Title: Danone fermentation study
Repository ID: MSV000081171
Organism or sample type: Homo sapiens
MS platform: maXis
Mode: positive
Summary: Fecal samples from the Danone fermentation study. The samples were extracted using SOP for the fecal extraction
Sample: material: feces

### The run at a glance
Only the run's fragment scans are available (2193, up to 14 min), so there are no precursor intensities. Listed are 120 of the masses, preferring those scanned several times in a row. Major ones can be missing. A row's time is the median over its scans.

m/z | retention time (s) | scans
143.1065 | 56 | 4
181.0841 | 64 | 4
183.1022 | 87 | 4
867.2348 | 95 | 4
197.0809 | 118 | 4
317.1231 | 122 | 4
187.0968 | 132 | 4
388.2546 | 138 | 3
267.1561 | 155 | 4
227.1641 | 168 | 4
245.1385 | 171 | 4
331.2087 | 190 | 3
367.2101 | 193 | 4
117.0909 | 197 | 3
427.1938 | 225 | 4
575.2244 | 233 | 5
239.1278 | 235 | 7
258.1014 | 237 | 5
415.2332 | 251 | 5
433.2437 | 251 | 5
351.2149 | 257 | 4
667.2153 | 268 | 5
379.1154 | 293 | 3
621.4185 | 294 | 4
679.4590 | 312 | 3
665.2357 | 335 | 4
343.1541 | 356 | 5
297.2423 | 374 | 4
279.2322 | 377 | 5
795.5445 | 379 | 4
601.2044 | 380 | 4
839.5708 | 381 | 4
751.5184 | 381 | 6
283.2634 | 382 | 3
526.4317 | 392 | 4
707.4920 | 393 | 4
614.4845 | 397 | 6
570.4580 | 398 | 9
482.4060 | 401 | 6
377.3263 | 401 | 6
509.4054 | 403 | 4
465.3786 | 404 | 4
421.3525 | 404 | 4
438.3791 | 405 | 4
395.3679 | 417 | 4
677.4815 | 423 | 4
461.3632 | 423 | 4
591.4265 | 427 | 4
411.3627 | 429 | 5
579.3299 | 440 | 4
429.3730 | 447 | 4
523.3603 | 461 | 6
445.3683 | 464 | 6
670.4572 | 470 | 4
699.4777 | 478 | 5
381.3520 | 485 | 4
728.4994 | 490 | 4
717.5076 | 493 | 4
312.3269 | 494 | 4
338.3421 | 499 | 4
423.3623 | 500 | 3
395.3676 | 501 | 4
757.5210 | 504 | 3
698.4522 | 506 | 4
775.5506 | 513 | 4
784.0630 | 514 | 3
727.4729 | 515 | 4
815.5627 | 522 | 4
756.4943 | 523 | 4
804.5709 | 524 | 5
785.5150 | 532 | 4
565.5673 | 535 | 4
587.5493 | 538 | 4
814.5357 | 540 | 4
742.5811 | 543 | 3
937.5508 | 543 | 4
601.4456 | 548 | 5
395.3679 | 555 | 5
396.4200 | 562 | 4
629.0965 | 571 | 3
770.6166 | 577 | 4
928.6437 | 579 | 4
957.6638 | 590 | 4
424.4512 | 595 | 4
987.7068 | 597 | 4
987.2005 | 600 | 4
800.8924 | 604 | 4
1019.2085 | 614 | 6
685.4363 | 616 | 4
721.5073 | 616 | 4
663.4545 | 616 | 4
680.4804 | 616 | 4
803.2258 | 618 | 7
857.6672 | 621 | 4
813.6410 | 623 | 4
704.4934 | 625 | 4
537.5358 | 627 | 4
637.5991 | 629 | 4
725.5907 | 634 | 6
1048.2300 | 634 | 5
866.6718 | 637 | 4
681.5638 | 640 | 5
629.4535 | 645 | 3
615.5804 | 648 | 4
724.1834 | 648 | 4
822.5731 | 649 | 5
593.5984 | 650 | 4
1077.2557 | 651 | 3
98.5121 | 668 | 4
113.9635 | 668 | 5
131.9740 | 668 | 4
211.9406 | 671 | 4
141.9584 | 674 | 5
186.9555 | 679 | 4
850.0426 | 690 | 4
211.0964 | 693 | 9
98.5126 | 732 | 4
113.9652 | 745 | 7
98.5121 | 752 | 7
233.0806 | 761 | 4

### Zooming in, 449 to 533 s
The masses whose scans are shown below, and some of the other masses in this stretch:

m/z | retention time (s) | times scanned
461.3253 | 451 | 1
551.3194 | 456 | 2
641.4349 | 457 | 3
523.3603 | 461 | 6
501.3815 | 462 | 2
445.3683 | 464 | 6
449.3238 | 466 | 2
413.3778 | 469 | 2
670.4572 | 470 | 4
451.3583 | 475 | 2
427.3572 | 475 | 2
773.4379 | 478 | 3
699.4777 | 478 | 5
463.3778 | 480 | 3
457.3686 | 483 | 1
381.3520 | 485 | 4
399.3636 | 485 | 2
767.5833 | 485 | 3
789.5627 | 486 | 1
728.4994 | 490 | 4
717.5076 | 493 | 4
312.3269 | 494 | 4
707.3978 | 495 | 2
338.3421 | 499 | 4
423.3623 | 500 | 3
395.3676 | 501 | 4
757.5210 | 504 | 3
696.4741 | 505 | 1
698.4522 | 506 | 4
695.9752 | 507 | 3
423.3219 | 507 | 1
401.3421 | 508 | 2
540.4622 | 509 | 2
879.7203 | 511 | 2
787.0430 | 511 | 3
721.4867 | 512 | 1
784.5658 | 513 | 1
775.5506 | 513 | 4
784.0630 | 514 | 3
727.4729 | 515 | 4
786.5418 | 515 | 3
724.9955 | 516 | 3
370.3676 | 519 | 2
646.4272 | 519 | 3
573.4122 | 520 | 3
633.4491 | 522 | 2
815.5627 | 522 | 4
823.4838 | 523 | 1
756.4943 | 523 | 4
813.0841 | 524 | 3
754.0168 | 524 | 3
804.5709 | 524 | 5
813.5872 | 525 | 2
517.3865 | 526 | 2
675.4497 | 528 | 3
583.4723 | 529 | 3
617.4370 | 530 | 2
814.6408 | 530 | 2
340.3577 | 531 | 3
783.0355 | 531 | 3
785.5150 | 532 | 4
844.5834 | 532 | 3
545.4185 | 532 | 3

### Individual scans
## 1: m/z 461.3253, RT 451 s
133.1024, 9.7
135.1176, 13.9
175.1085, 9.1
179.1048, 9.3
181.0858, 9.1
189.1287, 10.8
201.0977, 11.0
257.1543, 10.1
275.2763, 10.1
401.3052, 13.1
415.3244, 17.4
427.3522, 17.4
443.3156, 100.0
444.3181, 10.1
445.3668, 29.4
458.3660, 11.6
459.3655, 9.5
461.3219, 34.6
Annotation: Ion formula C28H45O5+; adduct and structure open. Estimated probability 0.90.
Annotated peaks: 461.3219 = C28H45O5+ precursor | 443.3156 = C28H43O4+ loss of H2O | 401.3052 = C26H41O3+ loss of C2H4O2 | 257.1543 = C17H21O2+ | 181.0858 = C10H13O3+ | 135.1176 = C10H15+

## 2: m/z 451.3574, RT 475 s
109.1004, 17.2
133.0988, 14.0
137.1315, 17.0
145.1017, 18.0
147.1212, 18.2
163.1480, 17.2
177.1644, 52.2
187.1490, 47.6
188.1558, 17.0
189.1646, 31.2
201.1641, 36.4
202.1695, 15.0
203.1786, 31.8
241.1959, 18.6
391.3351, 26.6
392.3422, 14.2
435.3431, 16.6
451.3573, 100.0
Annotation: Ion formula C31H47O2+; adduct and structure open. Estimated probability 0.97.
Ranked candidates for C31H48O3 [M+H-H2O]+: 0.10 methyl betulonate, C=C(C)C1CCC2(C(=O)OC)CCC3(C)C(CCC4C5(C)CCC(=O)C(C)(C)C5CCC43C)C12 | 0.90 something else
Annotated peaks: 451.3573 = C31H47O2+ precursor | 392.3422 = C29H44+• | 391.3351 = C29H43+ loss of C2H4O2 | 241.1959 = C18H25+ | 203.1786 = C15H23+ | 201.1641 = C15H21+ | 189.1646 = C14H21+ | 188.1558 = C14H20+• | 187.1490 = C14H19+ | 177.1644 = C13H21+ | 163.1480 = C12H19+ | 145.1017 = C11H13+ | 137.1315 = C10H17+ | 109.1004 = C8H13+

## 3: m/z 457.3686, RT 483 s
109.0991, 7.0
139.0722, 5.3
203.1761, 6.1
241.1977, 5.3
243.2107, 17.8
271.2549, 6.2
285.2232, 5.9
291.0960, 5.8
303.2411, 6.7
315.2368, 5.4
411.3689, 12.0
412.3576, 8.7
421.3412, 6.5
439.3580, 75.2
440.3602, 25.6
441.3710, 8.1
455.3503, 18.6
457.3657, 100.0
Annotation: Ion formula C30H49O3+; adduct and structure open. Estimated probability 1.00.
Ranked candidates for C30H48O3 [M+H]+: 0.11 Bryonolic acid, CC1(C(=O)O)CCC2(C)CCC3(C)C4=C(CCC3(C)C2C1)C1(C)CCC(O)C(C)(C)C1CC4 | 0.11 Masticadienolic acid, CC(=CCCC(C)C1CCC2(C)C3=CCC4C(C)(C)C(O)CCC4(C)C3CCC12C)C(=O)O | 0.05 Katonic acid, CC1(C(=O)O)CCC2(C)CCC3(C)C(=CCC4C5(C)CCC(O)C(C)(C)C5CCC43C)C2C1 | 0.73 something else
Annotated peaks: 457.3657 = C30H49O3+ precursor | 439.3580 = C30H47O2+ loss of H2O | 243.2107 = C18H27+

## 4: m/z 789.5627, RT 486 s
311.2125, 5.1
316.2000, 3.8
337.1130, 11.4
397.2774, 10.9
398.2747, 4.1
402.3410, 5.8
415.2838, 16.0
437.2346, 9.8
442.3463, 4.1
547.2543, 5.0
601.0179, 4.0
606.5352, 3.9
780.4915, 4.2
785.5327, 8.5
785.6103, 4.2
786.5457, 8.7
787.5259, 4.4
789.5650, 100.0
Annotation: Tentatively CC(CCC(=O)O)C1CCC2C3C(O)CC4CC(OC(=O)CCC(C)C5CCC6C7CCC8CC(O)CCC8(C)C7CC(O)C56C)CCC4(C)C3CCC12C or a related isomer (C48H78O7, [M+Na]+).

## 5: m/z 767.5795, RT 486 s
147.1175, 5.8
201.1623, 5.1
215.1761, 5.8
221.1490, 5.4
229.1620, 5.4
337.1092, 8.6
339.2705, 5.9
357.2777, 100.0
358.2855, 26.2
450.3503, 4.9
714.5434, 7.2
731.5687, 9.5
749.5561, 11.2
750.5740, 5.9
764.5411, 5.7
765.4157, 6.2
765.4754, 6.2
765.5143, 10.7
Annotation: Comes out with scan 4, and the two masses fit one molecule, C48H78O7, as [M+Na]+ there and [M+H]+ here. So this ion is probably C48H79O7+.
Ranked candidates for C48H78O7 [M+H]+: 0.10 CC(CCC(=O)OC1CCC2(C)C(C1)CC(O)C1C2CCC2(C)C(C(C)CCC(=O)O)CCC12)C1CCC2C3C(O)CC4CC(O)CCC4(C)C3CCC12C | 0.06 CC(CCC(=O)OC(=O)CCC(C)C1CCC2C3C(O)CC4CC(O)CCC4(C)C3CCC12C)C1CCC2C3C(O)CC4CC(O)CCC4(C)C3CCC12C | 0.03 CC(CCC(=O)OC1CCC2(C)C(CCC3C2CC(O)C2(C)C(C(C)CCC(=O)O)CCC32)C1)C1CCC2C3CCC4CC(O)CCC4(C)C3CC(O)C12C | 0.81 something else
Annotated peaks: 358.2855 = C24H38O2+• | 357.2777 = C24H37O2+ | 147.1175 = C11H15+

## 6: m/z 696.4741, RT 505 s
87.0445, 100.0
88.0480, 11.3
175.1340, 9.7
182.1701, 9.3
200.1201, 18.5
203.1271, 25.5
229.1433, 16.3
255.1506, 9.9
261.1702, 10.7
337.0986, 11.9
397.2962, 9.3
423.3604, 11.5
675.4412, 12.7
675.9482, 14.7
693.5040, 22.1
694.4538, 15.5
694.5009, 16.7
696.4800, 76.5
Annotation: Small ions: 87.0445 C4H7O2+. Formula candidates: C35H72NO8P2+ 0.12.

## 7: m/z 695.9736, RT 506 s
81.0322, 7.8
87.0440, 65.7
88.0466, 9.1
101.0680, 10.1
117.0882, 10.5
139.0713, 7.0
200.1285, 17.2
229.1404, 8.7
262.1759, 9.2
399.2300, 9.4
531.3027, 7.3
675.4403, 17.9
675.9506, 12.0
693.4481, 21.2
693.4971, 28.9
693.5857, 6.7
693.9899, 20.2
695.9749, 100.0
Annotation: Small ions: 87.0440 C4H7O2+.

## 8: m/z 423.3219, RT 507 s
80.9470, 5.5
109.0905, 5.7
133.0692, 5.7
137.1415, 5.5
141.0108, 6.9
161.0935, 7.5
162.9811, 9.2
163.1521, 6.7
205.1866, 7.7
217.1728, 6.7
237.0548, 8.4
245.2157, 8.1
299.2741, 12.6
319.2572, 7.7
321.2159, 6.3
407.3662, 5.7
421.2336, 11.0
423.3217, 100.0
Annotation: Tentative composition C27H44NaO2+. Another ion of the same compound would help confirm this.

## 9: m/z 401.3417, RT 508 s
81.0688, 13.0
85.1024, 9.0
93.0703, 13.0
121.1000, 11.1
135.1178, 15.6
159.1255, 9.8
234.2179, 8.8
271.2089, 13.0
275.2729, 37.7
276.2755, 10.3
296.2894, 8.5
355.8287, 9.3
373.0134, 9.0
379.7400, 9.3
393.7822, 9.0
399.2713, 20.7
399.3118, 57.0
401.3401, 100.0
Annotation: Tentative composition C27H45O2+.

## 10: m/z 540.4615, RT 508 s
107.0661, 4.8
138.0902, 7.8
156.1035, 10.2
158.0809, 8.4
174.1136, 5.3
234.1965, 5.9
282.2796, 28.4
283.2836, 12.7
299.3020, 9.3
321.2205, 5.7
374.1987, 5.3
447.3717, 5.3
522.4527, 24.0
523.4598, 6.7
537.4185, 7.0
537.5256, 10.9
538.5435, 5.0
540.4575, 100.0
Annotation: Mass differences fit H2O to 522.4527.

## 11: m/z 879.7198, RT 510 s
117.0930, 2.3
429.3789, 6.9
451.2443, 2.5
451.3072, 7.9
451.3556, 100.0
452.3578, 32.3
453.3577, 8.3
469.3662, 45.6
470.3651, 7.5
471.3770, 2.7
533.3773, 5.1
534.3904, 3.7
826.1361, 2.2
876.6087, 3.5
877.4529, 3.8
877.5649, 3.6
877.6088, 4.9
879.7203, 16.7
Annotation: Tentative composition C58H96NaO4+. Estimated probability 0.88.

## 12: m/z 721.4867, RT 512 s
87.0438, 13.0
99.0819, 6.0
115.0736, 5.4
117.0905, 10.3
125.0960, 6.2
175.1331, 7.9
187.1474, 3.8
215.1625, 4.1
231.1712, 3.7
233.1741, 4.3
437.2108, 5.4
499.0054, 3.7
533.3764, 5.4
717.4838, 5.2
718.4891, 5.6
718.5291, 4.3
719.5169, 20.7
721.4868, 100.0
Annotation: Tentative composition C39H70NaO10+. A better scan would help confirm this.

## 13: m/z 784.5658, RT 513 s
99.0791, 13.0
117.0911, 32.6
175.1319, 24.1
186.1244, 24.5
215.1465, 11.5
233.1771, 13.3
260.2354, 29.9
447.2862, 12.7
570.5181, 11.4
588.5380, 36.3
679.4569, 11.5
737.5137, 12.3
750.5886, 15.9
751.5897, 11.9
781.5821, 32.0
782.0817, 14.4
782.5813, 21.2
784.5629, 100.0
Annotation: Small ions: 117.0911 C6H13O2+.

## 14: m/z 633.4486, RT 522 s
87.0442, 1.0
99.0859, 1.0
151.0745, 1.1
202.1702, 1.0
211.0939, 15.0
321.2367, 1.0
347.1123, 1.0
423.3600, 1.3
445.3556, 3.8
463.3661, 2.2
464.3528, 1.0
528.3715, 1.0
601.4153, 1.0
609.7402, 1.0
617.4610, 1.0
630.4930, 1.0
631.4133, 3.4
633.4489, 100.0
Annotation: Tentative composition C39H62NaO5+. Another ion of the same compound would help confirm this. Estimated probability 0.86.
Annotated peaks: 633.4489 = C39H62NaO5+ precursor | 211.0939 = C9H16NaO4+ | 151.0745 = C9H11O2+ | 87.0442 = C4H7O2+

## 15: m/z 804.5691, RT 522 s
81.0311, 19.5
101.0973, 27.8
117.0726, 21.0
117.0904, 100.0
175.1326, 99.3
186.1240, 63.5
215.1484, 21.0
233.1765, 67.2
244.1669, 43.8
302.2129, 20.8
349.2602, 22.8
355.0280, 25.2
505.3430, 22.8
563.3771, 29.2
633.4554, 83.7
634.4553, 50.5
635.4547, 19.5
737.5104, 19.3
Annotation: Unknown.

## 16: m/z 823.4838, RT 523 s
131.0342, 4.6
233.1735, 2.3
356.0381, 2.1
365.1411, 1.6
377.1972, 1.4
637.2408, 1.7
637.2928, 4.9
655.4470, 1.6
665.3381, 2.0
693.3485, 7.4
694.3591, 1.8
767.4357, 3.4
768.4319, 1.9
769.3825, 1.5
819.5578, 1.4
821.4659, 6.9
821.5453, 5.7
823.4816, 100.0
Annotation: Ion formula C42H72NaO14+; adduct and structure open. A better scan would help confirm this.

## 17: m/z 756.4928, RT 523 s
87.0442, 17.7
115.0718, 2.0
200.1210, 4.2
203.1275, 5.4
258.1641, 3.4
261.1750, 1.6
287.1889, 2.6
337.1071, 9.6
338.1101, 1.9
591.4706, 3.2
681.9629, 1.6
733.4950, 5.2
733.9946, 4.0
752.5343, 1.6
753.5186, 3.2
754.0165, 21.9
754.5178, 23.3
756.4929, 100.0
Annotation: Tentative composition C40H70NO12+. A better scan would help confirm this.

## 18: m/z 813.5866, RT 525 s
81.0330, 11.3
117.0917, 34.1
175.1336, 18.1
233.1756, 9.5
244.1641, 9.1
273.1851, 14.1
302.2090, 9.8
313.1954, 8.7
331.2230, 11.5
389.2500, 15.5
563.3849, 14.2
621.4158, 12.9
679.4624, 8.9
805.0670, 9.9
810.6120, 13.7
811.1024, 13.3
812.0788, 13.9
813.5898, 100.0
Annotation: Small ions: 117.0917 C6H13O2+.

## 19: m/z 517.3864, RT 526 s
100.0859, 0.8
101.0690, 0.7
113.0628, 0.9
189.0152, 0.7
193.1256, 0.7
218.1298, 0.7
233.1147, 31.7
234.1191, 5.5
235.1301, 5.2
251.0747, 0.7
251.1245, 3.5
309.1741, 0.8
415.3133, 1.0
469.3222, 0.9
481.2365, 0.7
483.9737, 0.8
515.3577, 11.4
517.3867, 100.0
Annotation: Tentative composition C30H54NaO5+. Another ion of the same compound would help confirm this. Estimated probability 0.63.
Annotated peaks: 517.3867 = C30H54NaO5+ precursor | 251.1245 = C12H20NaO4+ | 235.1301 = C12H20NaO3+ | 233.1147 = C12H18NaO3+

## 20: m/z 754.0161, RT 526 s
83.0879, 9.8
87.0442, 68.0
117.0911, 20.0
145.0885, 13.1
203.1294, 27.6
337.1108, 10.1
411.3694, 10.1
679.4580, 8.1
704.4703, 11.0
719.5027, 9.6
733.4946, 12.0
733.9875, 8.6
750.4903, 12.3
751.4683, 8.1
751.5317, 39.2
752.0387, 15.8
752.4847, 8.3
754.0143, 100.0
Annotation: Small ions: 117.0911 C6H13O2+, 87.0442 C4H7O2+.

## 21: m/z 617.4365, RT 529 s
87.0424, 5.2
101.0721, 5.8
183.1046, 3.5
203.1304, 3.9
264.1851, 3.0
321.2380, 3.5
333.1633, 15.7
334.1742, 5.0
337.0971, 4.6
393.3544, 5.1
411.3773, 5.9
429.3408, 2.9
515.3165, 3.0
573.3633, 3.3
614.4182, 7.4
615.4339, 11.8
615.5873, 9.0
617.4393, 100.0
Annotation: Tentative composition C35H62NaO7+. A better scan would help confirm this.

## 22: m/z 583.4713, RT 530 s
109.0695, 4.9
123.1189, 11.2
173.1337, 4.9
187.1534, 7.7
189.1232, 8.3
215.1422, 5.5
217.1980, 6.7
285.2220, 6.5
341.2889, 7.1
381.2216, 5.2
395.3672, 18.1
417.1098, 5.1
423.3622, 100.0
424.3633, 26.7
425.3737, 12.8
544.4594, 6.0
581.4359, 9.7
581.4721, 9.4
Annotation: Tentative composition C38H63O4+. Estimated probability 0.87.
Annotated peaks: 423.3622 = C30H47O+ | 395.3672 = C29H47+ | 285.2220 = C20H29O+ | 215.1422 = C15H19O+

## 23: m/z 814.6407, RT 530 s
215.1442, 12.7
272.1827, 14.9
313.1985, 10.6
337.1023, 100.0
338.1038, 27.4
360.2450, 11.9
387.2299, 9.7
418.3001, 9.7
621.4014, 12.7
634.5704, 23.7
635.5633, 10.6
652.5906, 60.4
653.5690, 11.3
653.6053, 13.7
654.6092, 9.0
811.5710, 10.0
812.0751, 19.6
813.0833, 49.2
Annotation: Tentative composition C46H88NO10+.

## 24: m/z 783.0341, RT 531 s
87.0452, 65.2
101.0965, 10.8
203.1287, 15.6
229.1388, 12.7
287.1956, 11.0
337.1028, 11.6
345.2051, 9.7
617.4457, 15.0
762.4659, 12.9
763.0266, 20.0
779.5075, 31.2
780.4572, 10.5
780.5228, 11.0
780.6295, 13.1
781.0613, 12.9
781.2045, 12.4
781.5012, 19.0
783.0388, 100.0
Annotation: Mass differences fit HF to 763.0266. Small ions: 101.0965 C6H13O+.

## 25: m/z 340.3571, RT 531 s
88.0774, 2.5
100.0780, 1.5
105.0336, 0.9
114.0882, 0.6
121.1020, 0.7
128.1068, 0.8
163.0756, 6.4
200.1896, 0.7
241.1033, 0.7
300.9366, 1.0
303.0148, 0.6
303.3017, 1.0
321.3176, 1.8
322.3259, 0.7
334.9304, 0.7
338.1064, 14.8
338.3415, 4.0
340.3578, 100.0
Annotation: Tentative composition C22H46NO+.

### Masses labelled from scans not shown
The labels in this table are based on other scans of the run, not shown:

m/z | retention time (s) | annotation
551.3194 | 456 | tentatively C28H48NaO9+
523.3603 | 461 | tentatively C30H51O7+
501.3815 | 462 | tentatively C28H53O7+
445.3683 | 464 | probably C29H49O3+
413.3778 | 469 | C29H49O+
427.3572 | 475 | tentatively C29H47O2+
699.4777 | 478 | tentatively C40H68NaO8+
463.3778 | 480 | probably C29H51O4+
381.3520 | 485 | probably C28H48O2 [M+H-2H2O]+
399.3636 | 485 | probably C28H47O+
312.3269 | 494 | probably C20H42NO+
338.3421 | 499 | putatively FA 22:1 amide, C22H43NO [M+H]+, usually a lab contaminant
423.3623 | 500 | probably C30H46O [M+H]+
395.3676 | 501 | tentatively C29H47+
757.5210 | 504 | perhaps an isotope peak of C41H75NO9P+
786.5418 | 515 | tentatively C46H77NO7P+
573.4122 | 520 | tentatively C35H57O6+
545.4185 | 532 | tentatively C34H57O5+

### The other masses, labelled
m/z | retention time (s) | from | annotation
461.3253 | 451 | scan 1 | C28H45O5+
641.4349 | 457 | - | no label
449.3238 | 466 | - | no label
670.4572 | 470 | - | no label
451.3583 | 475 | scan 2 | C31H47O2+
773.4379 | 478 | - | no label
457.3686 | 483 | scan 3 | C30H49O3+
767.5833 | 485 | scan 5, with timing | probably [M+H]+ of the molecule that gives 789.5627 (C48H78O7)
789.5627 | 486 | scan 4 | tentatively CC(CCC(=O)O)C1CCC2C3C(O)CC4CC(OC(=O)CCC(C)C5CCC6C7CCC8CC(O)CCC8(C)C7CC(O)C56C)CCC4(C)C3CCC12C or an isomer, C48H78O7 [M+Na]+
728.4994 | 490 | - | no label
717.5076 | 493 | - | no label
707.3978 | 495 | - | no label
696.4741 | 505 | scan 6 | no label
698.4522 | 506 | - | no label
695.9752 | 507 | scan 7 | no label
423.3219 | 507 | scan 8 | tentatively C27H44NaO2+
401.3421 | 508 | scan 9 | tentatively C27H45O2+
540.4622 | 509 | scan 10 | no label
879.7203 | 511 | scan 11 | tentatively C58H96NaO4+
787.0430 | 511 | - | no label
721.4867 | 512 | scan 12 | tentatively C39H70NaO10+
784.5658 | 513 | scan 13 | no label
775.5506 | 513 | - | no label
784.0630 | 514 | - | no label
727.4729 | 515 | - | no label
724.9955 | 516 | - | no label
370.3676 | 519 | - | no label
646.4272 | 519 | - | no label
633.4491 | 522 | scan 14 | tentatively C39H62NaO5+
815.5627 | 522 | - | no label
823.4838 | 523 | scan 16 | probably C42H72NaO14+
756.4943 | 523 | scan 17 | tentatively C40H70NO12+
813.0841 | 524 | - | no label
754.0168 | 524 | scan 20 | no label
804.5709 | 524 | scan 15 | no label
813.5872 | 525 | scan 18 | no label
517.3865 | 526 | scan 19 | tentatively C30H54NaO5+
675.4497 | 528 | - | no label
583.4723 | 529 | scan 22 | tentatively C38H63O4+
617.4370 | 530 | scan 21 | tentatively C35H62NaO7+
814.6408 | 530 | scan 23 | tentatively C46H88NO10+
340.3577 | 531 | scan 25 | tentatively C22H46NO+
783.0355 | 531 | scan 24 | no label
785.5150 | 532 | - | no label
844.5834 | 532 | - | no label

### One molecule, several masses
- At 486 s, 2 masses probably come from one molecule, tentatively CC(CCC(=O)O)C1CCC2C3C(O)CC4CC(OC(=O)CCC(C)C5CCC6C7CCC8CC(O)CCC8(C)C7CC(O)C56C)CCC4(C)C3CCC12C or an isomer (C48H78O7): 789.5627 [M+Na]+ and 767.5833 [M+H]+.